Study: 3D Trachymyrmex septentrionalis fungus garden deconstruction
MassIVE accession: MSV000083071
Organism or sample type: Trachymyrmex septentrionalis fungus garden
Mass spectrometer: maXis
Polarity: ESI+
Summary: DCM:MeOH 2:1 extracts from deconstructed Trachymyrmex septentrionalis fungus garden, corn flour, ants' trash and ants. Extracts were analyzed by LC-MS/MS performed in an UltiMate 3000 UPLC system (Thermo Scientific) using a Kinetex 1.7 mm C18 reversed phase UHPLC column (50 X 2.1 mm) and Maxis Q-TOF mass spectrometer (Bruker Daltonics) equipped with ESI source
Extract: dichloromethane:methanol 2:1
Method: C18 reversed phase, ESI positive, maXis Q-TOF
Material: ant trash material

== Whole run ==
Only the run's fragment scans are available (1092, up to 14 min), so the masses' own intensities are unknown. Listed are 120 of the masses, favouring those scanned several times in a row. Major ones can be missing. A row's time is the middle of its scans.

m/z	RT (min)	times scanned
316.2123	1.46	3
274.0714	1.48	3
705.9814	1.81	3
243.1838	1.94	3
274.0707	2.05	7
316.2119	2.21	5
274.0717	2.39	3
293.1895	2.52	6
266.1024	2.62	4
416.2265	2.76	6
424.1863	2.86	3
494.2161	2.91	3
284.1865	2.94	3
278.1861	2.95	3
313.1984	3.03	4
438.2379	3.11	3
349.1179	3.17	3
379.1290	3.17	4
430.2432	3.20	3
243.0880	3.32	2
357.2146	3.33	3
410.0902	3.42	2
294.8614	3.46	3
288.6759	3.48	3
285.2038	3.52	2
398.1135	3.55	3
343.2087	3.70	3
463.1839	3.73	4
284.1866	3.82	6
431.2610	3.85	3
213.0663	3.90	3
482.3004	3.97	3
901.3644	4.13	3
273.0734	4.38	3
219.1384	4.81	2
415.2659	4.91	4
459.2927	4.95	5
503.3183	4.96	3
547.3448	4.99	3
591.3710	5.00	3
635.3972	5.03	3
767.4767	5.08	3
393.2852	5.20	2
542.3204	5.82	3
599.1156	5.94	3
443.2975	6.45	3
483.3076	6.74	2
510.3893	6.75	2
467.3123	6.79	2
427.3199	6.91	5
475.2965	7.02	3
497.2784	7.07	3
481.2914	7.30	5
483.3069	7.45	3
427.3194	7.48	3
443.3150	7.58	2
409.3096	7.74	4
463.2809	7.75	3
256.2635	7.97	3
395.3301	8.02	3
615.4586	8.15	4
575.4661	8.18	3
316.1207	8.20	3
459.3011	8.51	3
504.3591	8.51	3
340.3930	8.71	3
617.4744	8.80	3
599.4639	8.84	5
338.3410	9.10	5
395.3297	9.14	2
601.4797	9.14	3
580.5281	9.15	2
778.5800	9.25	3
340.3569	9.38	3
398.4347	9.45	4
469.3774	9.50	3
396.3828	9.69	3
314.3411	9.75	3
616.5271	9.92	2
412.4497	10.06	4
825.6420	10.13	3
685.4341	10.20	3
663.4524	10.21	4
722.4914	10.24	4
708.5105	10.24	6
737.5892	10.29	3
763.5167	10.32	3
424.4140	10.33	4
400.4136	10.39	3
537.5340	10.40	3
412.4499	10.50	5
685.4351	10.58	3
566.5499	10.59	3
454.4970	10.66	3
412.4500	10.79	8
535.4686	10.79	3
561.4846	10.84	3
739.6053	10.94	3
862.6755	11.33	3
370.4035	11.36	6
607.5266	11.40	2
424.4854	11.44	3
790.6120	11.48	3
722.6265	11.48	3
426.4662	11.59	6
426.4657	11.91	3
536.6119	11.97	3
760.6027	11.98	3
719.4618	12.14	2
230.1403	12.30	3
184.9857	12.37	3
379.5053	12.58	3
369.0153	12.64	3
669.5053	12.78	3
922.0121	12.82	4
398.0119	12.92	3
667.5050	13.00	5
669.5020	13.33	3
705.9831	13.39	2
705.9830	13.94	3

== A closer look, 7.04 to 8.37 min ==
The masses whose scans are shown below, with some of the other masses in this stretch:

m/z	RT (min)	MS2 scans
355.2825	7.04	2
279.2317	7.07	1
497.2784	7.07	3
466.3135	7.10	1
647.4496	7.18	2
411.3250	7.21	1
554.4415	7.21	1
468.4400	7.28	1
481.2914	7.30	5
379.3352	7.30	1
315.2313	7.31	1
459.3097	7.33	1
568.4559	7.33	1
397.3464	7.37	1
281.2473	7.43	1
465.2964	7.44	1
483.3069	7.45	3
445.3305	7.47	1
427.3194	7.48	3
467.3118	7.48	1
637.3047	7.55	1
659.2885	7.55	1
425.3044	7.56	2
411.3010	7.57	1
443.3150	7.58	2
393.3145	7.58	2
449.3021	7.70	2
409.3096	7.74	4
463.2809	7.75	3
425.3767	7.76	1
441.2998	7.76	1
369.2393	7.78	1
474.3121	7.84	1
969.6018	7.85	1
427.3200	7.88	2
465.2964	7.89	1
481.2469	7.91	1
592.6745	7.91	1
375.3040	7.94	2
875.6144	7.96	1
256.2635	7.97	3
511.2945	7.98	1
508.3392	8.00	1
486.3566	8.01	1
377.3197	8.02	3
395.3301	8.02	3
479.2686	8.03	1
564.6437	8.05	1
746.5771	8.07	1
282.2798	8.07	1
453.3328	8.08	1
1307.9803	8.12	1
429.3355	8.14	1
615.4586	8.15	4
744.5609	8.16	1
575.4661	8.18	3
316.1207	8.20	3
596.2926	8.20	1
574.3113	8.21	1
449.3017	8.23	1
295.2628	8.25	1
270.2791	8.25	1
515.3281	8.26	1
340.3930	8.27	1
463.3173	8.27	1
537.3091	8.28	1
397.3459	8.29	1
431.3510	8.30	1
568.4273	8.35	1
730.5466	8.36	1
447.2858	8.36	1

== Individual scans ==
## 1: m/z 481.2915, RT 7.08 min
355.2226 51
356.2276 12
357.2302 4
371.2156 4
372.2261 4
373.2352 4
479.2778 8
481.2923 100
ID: Best ion formula, uncertain: C28H42NaO5+. This scan alone may not settle the call.

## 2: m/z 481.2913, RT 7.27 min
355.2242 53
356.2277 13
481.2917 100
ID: C28H42NaO5+; most likely C28H42O5 as [M+Na]+. No structure assigned. Confidence 0.79.
Fragment ions: 355.2242 = C21H32NaO3+; 481.2917 = precursor

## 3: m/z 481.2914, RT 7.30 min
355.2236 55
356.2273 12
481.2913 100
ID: C28H42NaO5+; most likely C28H42O5 as [M+Na]+. No structure assigned. This scan alone may not settle the call. Confidence 0.74.
Fragment ions: 355.2236 = C21H32NaO3+; 481.2913 = precursor
Ranked candidates for C28H42O5 [M+Na]+: Chaxine B, CC(C)C(C)C=CC(C)C1CCC2C(=CC(=O)OC3(C)CCC(O)CC3=O)C(=O)CCC21C: 0.29; something else: 0.71

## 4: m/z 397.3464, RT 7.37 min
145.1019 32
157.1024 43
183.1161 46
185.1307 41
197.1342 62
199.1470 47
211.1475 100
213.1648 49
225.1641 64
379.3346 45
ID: The ion is C28H45O+. Confidence 1.00.
Fragment ions: 145.1019 = C11H13+; 157.1024 = C12H13+; 197.1342 = C15H17+; 211.1475 = C16H19+; 213.1648 = C16H21+; 225.1641 = C17H21+

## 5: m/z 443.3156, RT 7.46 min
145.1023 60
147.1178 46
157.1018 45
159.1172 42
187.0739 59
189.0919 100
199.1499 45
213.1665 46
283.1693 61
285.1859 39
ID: Best ion formula, uncertain: C28H43O4+. Confidence 0.73.
Fragment ions: 145.1023 = C11H13+; 147.1178 = C11H15+; 157.1018 = C12H13+; 159.1172 = C12H15+; 189.0919 = C12H13O2+; 199.1499 = C15H19+; 283.1693 = C19H23O2+; 285.1859 = C19H25O2+

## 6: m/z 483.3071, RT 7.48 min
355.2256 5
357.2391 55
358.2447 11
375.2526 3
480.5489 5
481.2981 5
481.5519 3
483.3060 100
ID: C28H44NaO5+; most likely C28H44O5 as [M+Na]+. No structure assigned. This scan alone may not settle the call. Confidence 0.80.
Fragment ions: 357.2391 = C21H34NaO3+; 483.3060 = precursor

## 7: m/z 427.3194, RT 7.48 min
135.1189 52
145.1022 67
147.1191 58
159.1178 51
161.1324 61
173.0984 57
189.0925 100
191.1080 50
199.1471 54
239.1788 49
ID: Best ion formula, uncertain: C28H43O3+. Confidence 0.71.
Fragment ions: 145.1022 = C11H13+; 159.1178 = C12H15+; 161.1324 = C12H17+; 189.0925 = C12H13O2+; 191.1080 = C12H15O2+; 239.1788 = C18H23+
Ranked candidates: C=C(C)C(C)C=CC(C)C1CCC2C1(C)CCC1C23C=CC2(CC(O)CCC12C)OO3 as [M+H]+: 0.07; CC(C)C(C)C=CC(C)C1CCC2C1(C)CCC1C2(O)C(=O)C(O)C2(O)CC(O)CCC12C as [M+H-2H2O]+ (in silico): 0.05; something else: 0.88

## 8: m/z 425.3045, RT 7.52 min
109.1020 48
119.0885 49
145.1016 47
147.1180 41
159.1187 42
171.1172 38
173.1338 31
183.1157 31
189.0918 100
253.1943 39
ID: Best ion formula, uncertain: C28H41O3+. This scan alone may not settle the call. Confidence 0.82.
Fragment ions: 109.1020 = C8H13+; 145.1016 = C11H13+; 147.1180 = C11H15+; 171.1172 = C13H15+; 173.1338 = C13H17+; 189.0918 = C12H13O2+; 253.1943 = C19H25+

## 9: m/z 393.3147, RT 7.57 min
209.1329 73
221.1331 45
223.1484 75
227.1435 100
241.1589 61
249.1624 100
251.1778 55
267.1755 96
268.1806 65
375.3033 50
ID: Best ion formula, uncertain: C28H41O+. Confidence 0.80.
Fragment ions: 209.1329 = C16H17+; 221.1331 = C17H17+; 223.1484 = C17H19+; 227.1435 = C16H19O+; 241.1589 = C17H21O+; 267.1755 = C19H23O+

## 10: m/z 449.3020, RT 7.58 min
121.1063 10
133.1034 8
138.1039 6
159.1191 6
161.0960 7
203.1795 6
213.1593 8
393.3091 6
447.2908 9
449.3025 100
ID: Best ion formula, uncertain: C28H42NaO3+. This ion alone may not settle the call.

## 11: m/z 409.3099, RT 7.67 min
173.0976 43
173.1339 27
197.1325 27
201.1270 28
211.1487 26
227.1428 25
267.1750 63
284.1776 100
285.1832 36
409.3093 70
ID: Best ion formula, uncertain: C28H41O2+. Confidence 0.60.
Fragment ions: 173.0976 = C12H13O+; 173.1339 = C13H17+; 197.1325 = C15H17+; 201.1270 = C14H17O+; 211.1487 = C16H19+; 227.1428 = C16H19O+; 267.1750 = C19H23O+; 284.1776 = C19H24O2+•; 409.3093 = precursor

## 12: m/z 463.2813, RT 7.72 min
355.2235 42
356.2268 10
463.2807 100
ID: C28H40NaO4+; most likely C28H40O4 as [M+Na]+. No structure assigned. Confidence 0.76.
Fragment ions: 355.2235 = C21H32NaO3+; 463.2807 = precursor
Ranked candidates for C28H40O4 [M+Na]+: Jiangxienone, CC(C)C(C)C=CC(C)C1CCC2C(=CC(=O)OC3(C)CCC=CC3=O)C(=O)CCC21C: 0.48; something else: 0.52

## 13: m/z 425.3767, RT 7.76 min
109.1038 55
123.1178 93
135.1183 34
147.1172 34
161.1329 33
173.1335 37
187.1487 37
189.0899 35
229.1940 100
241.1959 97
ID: The ion is C30H49O+. Confidence 1.00.
Fragment ions: 123.1178 = C9H15+; 135.1183 = C10H15+; 147.1172 = C11H15+; 161.1329 = C12H17+; 173.1335 = C13H17+; 187.1487 = C14H19+; 241.1959 = C18H25+

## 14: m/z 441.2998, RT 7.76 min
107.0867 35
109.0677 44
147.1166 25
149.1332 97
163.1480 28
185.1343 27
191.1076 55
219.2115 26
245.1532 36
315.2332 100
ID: Comes out with scan 12, and the two masses fit one molecule, C28H40O4, as [M+Na]+ there and [M+H]+ here. That would make the ion C28H41O4+.
Fragment ions: 107.0867 = C8H11+; 147.1166 = C11H15+; 149.1332 = C11H17+; 163.1480 = C12H19+; 185.1343 = C14H17+; 191.1076 = C12H15O2+; 219.2115 = C16H27+; 245.1532 = C16H21O2+; 315.2332 = C21H31O2+
Ranked candidates for C28H40O4 [M+H]+: Jiangxienone, CC(C)C(C)C=CC(C)C1CCC2C(=CC(=O)OC3(C)CCC=CC3=O)C(=O)CCC21C: 0.33; something else: 0.67

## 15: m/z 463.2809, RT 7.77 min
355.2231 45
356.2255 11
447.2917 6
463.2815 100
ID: Best ion formula, uncertain: C28H40NaO4+. This scan alone may not settle the call.

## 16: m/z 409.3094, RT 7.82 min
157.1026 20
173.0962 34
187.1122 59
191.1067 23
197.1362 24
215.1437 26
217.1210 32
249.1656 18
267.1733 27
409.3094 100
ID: The ion is C28H41O2+. This scan alone may not settle the call. Confidence 0.96.
Fragment ions: 157.1026 = C12H13+; 173.0962 = C12H13O+; 187.1122 = C13H15O+; 191.1067 = C12H15O2+; 215.1437 = C15H19O+; 249.1656 = C19H21+; 409.3094 = precursor

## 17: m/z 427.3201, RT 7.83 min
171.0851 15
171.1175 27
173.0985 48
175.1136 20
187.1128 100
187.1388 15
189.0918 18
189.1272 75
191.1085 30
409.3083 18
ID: Best ion formula, uncertain: C28H43O3+. Confidence 0.89.
Fragment ions: 171.1175 = C13H15+; 187.1128 = C13H15O+; 189.0918 = C12H13O2+; 189.1272 = C13H17O+; 191.1085 = C12H15O2+

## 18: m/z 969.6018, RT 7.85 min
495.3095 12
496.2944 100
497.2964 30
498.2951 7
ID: Best ion formula, uncertain: C56H88N2NaO6P2+. Confidence 0.71. Class: Benzene and substituted derivatives. This ion alone may not settle the call.

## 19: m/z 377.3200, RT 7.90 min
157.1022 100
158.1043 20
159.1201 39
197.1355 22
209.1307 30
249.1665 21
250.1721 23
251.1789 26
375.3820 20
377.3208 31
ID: Best ion formula, uncertain: C28H41+. This scan alone may not settle the call.

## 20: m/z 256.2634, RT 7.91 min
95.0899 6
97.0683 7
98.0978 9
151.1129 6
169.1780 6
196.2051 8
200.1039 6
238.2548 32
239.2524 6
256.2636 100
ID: The ion is C16H34NO+.

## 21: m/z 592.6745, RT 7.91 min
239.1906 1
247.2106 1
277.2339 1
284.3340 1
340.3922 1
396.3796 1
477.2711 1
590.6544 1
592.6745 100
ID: Best ion formula, uncertain: C41H86N+.

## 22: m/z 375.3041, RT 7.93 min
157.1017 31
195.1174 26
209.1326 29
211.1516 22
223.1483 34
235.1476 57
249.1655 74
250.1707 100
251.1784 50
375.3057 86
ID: Best ion formula, uncertain: C28H39+. Possibly formed in the source. Confidence 0.84.
Fragment ions: 157.1017 = C12H13+; 195.1174 = C15H15+; 209.1326 = C16H17+; 223.1483 = C17H19+; 235.1476 = C18H19+; 249.1655 = C19H21+; 375.3057 = precursor

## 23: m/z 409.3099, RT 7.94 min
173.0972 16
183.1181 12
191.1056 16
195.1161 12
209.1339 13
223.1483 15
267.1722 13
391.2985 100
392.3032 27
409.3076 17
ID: The ion is C28H41O2+. Confidence 0.99.
Fragment ions: 173.0972 = C12H13O+; 183.1181 = C14H15+; 209.1339 = C16H17+; 223.1483 = C17H19+; 391.2985 = C28H39O+; 409.3076 = precursor

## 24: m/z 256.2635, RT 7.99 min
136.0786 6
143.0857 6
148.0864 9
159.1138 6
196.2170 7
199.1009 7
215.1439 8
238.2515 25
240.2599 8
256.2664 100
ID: Best ion formula, uncertain: C16H34NO+.

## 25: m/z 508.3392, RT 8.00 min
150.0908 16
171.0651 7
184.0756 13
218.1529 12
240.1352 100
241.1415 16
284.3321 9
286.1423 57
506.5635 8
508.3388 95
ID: Tentatively Melearoride A, CCCCCC1CCC(C)CCCCC(=O)N(C)C(Cc2ccc(OCC=C(C)C)cc2)C(=O)O1 (C30H47NO4, [M+Na]+). This ion alone may not settle the call. Confidence 0.70.
Fragment ions: 150.0908 = C9H12NO+; 171.0651 = C8H11O4+; 184.0756 = C12H10NO+; 218.1529 = C12H21NNaO+; 240.1352 = C14H19NNaO+; 284.3321 = C19H42N+; 286.1423 = C15H21NNaO3+; 508.3388 = precursor

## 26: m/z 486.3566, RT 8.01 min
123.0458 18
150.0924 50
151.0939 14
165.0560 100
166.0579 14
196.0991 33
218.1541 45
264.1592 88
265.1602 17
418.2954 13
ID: Comes out with scan 25, and the two masses fit one molecule, C30H47NO4, as [M+Na]+ there and [M+H]+ here. [M+H]+ of C30H47NO4, probably Melearoride A, CCCCCC1CCC(C)CCCCC(=O)N(C)C(Cc2ccc(OCC=C(C)C)cc2)C(=O)O1. Confidence 0.72.
Fragment ions: 150.0924 = C9H12NO+; 165.0560 = C9H9O3+; 218.1541 = C14H20NO+; 264.1592 = C15H22NO3+; 418.2954 = C25H40NO4+
Ranked candidates for C30H47NO4 [M+H]+: Melearoride A, CCCCCC1CCC(C)CCCCC(=O)N(C)C(Cc2ccc(OCC=C(C)C)cc2)C(=O)O1: 0.72; something else: 0.28

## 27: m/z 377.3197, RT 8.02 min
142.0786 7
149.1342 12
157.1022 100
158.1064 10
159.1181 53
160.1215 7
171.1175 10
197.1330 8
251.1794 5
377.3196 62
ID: Best ion formula, uncertain: C28H41+. Confidence 0.75.
Fragment ions: 157.1022 = C12H13+; 159.1181 = C12H15+; 171.1175 = C13H15+; 197.1330 = C15H17+; 251.1794 = C19H23+; 377.3196 = precursor

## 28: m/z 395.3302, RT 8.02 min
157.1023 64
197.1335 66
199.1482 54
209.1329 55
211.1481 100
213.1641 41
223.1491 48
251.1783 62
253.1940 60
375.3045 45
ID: The ion is C28H43O+. Confidence 1.00.
Fragment ions: 157.1023 = C12H13+; 197.1335 = C15H17+; 199.1482 = C15H19+; 209.1329 = C16H17+; 211.1481 = C16H19+; 213.1641 = C16H21+; 223.1491 = C17H19+
Ranked candidates: Cerevisterol, CC(C)C(C)C=CC(C)C1CCC2C3=CC(O)C4(O)CC(O)CCC4(C)C3CCC21C as [M+H-2H2O]+: 0.21; ergosta-5,7,22,24(28)-tetraen-3beta-ol, C=C(C=CC(C)C1CCC2C3=CC=C4CC(O)CCC4(C)C3CCC21C)C(C)C as [M+H]+: 0.14; 2beta,3beta,12alpha-trihydroxyergosta-7,22-diene, CC(C)C(C)C=CC(C)C1CCC2C3=CCC4CC(O)C(O)CC4(C)C3CC(O)C21C as [M+H-2H2O]+: 0.06; something else: 0.59

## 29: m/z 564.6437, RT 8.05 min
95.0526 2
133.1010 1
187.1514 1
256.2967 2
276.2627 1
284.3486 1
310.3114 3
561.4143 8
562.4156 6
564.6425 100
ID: Best ion formula, uncertain: C39H82N+.

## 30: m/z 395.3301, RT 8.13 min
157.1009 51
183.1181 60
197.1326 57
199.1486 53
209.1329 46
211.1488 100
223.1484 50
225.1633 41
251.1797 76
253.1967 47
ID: The ion is C28H43O+. Confidence 1.00.
Fragment ions: 157.1009 = C12H13+; 183.1181 = C14H15+; 197.1326 = C15H17+; 199.1486 = C15H19+; 209.1329 = C16H17+; 211.1488 = C16H19+; 223.1484 = C17H19+; 225.1633 = C17H21+; 251.1797 = C19H23+; 253.1967 = C19H25+

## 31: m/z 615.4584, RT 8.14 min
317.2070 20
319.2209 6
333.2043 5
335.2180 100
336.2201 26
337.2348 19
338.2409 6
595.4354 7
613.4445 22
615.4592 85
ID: Best ion formula, uncertain: C36H64NaO6+. This scan alone may not settle the call.

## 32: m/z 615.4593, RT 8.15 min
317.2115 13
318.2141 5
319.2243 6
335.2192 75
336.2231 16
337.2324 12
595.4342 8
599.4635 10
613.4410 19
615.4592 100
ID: Best ion formula, uncertain: C36H64NaO6+. Confidence 0.56.
Fragment ions: 319.2243 = C18H32NaO3+; 335.2192 = C18H32NaO4+; 615.4592 = precursor

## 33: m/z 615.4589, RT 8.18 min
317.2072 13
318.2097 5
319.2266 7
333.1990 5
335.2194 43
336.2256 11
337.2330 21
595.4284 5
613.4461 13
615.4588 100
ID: Best ion formula, uncertain: C36H64NaO6+. This scan alone may not settle the call.

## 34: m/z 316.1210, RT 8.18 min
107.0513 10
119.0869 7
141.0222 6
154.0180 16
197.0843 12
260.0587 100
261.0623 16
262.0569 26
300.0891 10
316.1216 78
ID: [M+H]+ of C17H18ClN3O, probably Bumetrizole, Cc1cc(-n2nc3ccc(Cl)cc3n2)c(O)c(C(C)(C)C)c1. Confidence 0.89.
Fragment ions: 119.0869 = C9H11+; 141.0222 = C6H6ClN2+; 154.0180 = C6H5ClN3+ (piece *n1nc2ccc(Cl)cc2n1); 197.0843 = C10H14ClN2+; 260.0587 = C13H11ClN3O+ (piece *c1cc(C)cc(-n2nc3ccc(Cl)cc3n2)c1O); 300.0891 = C16H15ClN3O+; 316.1216 = precursor
Ranked candidates for C17H18ClN3O [M+H]+: Bumetrizole, Cc1cc(-n2nc3ccc(Cl)cc3n2)c(O)c(C(C)(C)C)c1: 0.89; something else: 0.11

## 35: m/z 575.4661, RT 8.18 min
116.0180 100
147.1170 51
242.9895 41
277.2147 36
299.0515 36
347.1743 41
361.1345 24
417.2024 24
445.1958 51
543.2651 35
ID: Best ion formula, uncertain: C36H63O5+. This scan alone may not settle the call. Some main peaks are unassigned, so the spectrum may be mixed.

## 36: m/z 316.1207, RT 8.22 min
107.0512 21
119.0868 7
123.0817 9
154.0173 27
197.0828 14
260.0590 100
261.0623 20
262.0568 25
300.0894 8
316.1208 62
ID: [M+H]+ of C17H18ClN3O, probably Bumetrizole, Cc1cc(-n2nc3ccc(Cl)cc3n2)c(O)c(C(C)(C)C)c1. Confidence 0.89.
Fragment ions: 119.0868 = C9H11+; 123.0817 = C8H11O+; 154.0173 = C6H5ClN3+ (piece *n1nc2ccc(Cl)cc2n1); 260.0590 = C13H11ClN3O+ (piece *c1cc(C)cc(-n2nc3ccc(Cl)cc3n2)c1O); 300.0894 = C16H15ClN3O+; 316.1208 = precursor
Ranked candidates for C17H18ClN3O [M+H]+: Bumetrizole, Cc1cc(-n2nc3ccc(Cl)cc3n2)c(O)c(C(C)(C)C)c1: 0.89; something else: 0.11

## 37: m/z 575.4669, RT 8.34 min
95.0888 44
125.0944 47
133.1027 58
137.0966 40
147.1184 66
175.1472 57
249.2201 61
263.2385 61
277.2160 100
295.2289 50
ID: Best ion formula, uncertain: C36H63O5+. This scan alone may not settle the call.

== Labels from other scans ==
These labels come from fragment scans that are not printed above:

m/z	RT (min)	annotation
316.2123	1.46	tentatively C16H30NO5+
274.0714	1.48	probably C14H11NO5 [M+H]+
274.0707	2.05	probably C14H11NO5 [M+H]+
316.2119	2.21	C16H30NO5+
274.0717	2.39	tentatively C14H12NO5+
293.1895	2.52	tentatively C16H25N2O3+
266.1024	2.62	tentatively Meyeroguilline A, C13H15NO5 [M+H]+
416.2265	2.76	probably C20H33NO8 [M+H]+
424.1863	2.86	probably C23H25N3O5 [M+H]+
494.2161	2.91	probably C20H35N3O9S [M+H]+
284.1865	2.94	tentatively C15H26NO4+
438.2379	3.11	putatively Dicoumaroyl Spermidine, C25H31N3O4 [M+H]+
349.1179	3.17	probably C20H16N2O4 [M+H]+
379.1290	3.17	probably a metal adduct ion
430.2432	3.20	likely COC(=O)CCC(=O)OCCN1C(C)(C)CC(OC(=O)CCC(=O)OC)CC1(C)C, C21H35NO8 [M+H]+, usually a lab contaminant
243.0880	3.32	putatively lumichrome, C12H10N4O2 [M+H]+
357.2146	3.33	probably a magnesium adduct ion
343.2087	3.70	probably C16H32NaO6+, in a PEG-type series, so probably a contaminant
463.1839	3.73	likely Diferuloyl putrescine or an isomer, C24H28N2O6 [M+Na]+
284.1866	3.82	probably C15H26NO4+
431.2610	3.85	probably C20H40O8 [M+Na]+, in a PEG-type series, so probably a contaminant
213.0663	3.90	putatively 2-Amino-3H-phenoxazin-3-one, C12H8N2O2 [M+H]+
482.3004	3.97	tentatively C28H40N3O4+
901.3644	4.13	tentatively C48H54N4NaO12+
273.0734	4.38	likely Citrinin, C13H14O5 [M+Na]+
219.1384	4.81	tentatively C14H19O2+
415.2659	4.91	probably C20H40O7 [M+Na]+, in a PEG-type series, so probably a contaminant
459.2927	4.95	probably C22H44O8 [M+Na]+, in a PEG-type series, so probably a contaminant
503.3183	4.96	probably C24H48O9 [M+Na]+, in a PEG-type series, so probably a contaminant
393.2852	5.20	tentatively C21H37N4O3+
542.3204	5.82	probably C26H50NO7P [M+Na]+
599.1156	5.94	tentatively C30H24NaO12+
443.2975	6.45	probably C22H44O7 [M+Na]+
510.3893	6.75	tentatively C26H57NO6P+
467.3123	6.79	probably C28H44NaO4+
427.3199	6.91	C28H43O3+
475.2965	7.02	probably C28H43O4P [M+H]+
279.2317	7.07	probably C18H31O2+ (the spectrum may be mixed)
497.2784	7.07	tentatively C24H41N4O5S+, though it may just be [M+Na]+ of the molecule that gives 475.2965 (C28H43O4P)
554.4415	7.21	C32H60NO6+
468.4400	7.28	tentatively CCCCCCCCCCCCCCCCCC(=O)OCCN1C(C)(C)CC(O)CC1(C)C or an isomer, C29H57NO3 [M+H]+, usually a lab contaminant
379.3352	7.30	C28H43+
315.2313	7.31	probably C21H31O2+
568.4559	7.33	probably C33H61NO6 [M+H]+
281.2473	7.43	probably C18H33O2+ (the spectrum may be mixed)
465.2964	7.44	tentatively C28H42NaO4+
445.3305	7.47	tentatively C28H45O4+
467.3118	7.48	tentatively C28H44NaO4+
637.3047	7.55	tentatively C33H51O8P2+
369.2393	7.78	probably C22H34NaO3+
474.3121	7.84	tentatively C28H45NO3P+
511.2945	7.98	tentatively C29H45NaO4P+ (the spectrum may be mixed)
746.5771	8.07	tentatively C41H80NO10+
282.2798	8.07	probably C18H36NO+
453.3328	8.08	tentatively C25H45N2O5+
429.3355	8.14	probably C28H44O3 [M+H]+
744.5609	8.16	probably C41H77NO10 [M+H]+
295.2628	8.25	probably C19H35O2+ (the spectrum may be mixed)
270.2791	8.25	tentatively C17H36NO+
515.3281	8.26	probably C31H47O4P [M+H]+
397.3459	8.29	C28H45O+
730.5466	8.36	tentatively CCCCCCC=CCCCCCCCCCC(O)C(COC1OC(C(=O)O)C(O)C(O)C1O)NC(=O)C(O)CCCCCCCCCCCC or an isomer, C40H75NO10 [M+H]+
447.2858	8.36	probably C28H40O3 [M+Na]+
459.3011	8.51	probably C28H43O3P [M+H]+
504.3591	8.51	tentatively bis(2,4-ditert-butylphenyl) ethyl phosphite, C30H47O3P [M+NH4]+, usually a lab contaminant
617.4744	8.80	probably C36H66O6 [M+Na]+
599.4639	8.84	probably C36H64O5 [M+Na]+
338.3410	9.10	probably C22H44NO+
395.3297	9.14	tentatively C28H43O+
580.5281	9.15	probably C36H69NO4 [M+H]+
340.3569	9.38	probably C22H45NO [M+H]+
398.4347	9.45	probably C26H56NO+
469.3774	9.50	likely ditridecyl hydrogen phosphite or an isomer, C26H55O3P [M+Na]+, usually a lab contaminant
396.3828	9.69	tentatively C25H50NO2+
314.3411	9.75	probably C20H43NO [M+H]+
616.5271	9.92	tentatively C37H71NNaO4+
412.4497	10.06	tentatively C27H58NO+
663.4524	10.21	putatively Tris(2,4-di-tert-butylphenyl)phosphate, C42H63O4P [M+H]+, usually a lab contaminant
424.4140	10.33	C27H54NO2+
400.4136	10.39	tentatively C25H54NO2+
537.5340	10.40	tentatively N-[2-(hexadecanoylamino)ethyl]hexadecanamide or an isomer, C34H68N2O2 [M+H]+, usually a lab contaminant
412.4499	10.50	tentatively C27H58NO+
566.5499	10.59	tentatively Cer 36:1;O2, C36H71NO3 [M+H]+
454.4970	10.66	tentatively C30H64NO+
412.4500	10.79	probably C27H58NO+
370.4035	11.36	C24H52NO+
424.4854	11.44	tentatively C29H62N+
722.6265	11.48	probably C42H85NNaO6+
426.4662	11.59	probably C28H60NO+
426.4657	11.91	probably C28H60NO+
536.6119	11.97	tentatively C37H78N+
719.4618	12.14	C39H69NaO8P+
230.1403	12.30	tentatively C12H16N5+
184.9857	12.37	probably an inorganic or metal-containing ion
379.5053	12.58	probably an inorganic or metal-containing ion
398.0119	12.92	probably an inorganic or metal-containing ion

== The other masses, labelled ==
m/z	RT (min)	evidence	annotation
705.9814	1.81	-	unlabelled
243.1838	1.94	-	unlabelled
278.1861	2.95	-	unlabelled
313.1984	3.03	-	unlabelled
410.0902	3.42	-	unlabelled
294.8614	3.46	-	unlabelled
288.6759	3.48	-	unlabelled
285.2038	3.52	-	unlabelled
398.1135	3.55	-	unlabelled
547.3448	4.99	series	likely an ethoxylated polymer, one of a series with steps of C2H4O
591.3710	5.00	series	likely an ethoxylated polymer, one of a series with steps of C2H4O
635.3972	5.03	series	likely an ethoxylated polymer, one of a series with steps of C2H4O
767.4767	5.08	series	likely an ethoxylated polymer, one of a series with steps of C2H4O
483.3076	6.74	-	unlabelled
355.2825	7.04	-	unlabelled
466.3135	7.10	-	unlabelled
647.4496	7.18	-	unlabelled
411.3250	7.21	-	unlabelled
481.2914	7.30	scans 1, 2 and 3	probably C28H42O5 [M+Na]+
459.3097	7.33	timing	probably [M+H]+ of the molecule that gives 481.2914 (C28H42O5)
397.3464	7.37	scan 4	C28H45O+
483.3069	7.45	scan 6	probably C28H44O5 [M+Na]+
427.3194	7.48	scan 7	tentatively C28H43O3+
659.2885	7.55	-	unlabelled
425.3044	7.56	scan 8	tentatively C28H41O3+
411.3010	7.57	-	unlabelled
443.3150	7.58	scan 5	tentatively C28H43O4+
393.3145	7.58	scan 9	tentatively C28H41O+
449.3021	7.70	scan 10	tentatively C28H42NaO3+
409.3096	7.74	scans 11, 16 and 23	tentatively C28H41O2+
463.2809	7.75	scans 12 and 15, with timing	probably [M+Na]+ of the molecule that gives 441.2998 (C28H40O4)
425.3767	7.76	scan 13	C30H49O+
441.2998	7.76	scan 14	probably C28H40O4 [M+H]+
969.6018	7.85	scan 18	tentatively C56H88N2NaO6P2+
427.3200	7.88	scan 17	tentatively C28H43O3+
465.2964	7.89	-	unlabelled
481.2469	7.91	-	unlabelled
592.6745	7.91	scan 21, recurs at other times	tentatively C41H86N+ (perhaps background, or a peak's tail)
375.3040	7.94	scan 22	tentatively C28H39+
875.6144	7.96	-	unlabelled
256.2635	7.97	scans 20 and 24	probably C16H34NO+
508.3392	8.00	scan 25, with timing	probably [M+Na]+ of the molecule that gives 486.3566 (likely Melearoride A)
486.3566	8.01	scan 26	likely Melearoride A, C30H47NO4 [M+H]+
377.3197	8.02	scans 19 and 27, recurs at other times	tentatively C28H41+ (perhaps background, or a peak's tail)
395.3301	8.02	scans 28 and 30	C28H43O+
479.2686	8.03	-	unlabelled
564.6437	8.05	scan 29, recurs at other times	tentatively C39H82N+ (perhaps background, or a peak's tail)
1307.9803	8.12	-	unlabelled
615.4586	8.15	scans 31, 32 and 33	tentatively C36H64NaO6+
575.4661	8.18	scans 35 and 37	tentatively C36H63O5+ (the spectrum may be mixed)
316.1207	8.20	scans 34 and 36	likely Bumetrizole, C17H18ClN3O [M+H]+, usually a lab contaminant
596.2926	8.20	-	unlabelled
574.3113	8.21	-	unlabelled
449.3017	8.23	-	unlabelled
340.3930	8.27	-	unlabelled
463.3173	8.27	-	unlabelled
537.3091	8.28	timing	probably [M+Na]+ of the molecule that gives 515.3281 (C31H47O4P)
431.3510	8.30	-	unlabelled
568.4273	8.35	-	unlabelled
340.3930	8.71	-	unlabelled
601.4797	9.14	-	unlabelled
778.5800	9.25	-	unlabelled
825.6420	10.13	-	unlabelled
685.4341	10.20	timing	probably [M+Na]+ of the molecule that gives 663.4524 (putatively Tris(2,4-di-tert-butylphenyl)phosphate), usually a lab contaminant
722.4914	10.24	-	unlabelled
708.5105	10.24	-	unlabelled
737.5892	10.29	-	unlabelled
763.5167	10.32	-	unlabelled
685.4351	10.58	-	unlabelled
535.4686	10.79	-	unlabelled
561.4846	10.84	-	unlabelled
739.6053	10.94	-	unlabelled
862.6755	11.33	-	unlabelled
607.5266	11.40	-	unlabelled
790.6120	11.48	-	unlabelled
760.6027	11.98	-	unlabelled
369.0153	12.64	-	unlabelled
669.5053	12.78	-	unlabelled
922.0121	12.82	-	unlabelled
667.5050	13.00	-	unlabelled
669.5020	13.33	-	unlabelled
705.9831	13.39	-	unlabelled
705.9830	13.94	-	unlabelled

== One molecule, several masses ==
- At 7.30 min, 2 masses probably come from one molecule, C28H42O5: 481.2914 [M+Na]+ and 459.3097 [M+H]+.
- At 7.76 min, 2 masses probably come from one molecule, C28H40O4: 441.2998 [M+H]+ and 463.2809 [M+Na]+.
- At 8.01 min, 2 masses probably come from one molecule, likely Melearoride A (C30H47NO4): 486.3566 [M+H]+ and 508.3392 [M+Na]+.
- At 8.26 min, 2 masses probably come from one molecule, C31H47O4P: 515.3281 [M+H]+ and 537.3091 [M+Na]+.
- At 10.21 min, 2 masses probably come from one molecule, putatively Tris(2,4-di-tert-butylphenyl)phosphate (C42H63O4P), usually a lab contaminant: 663.4524 [M+H]+ and 685.4341 [M+Na]+.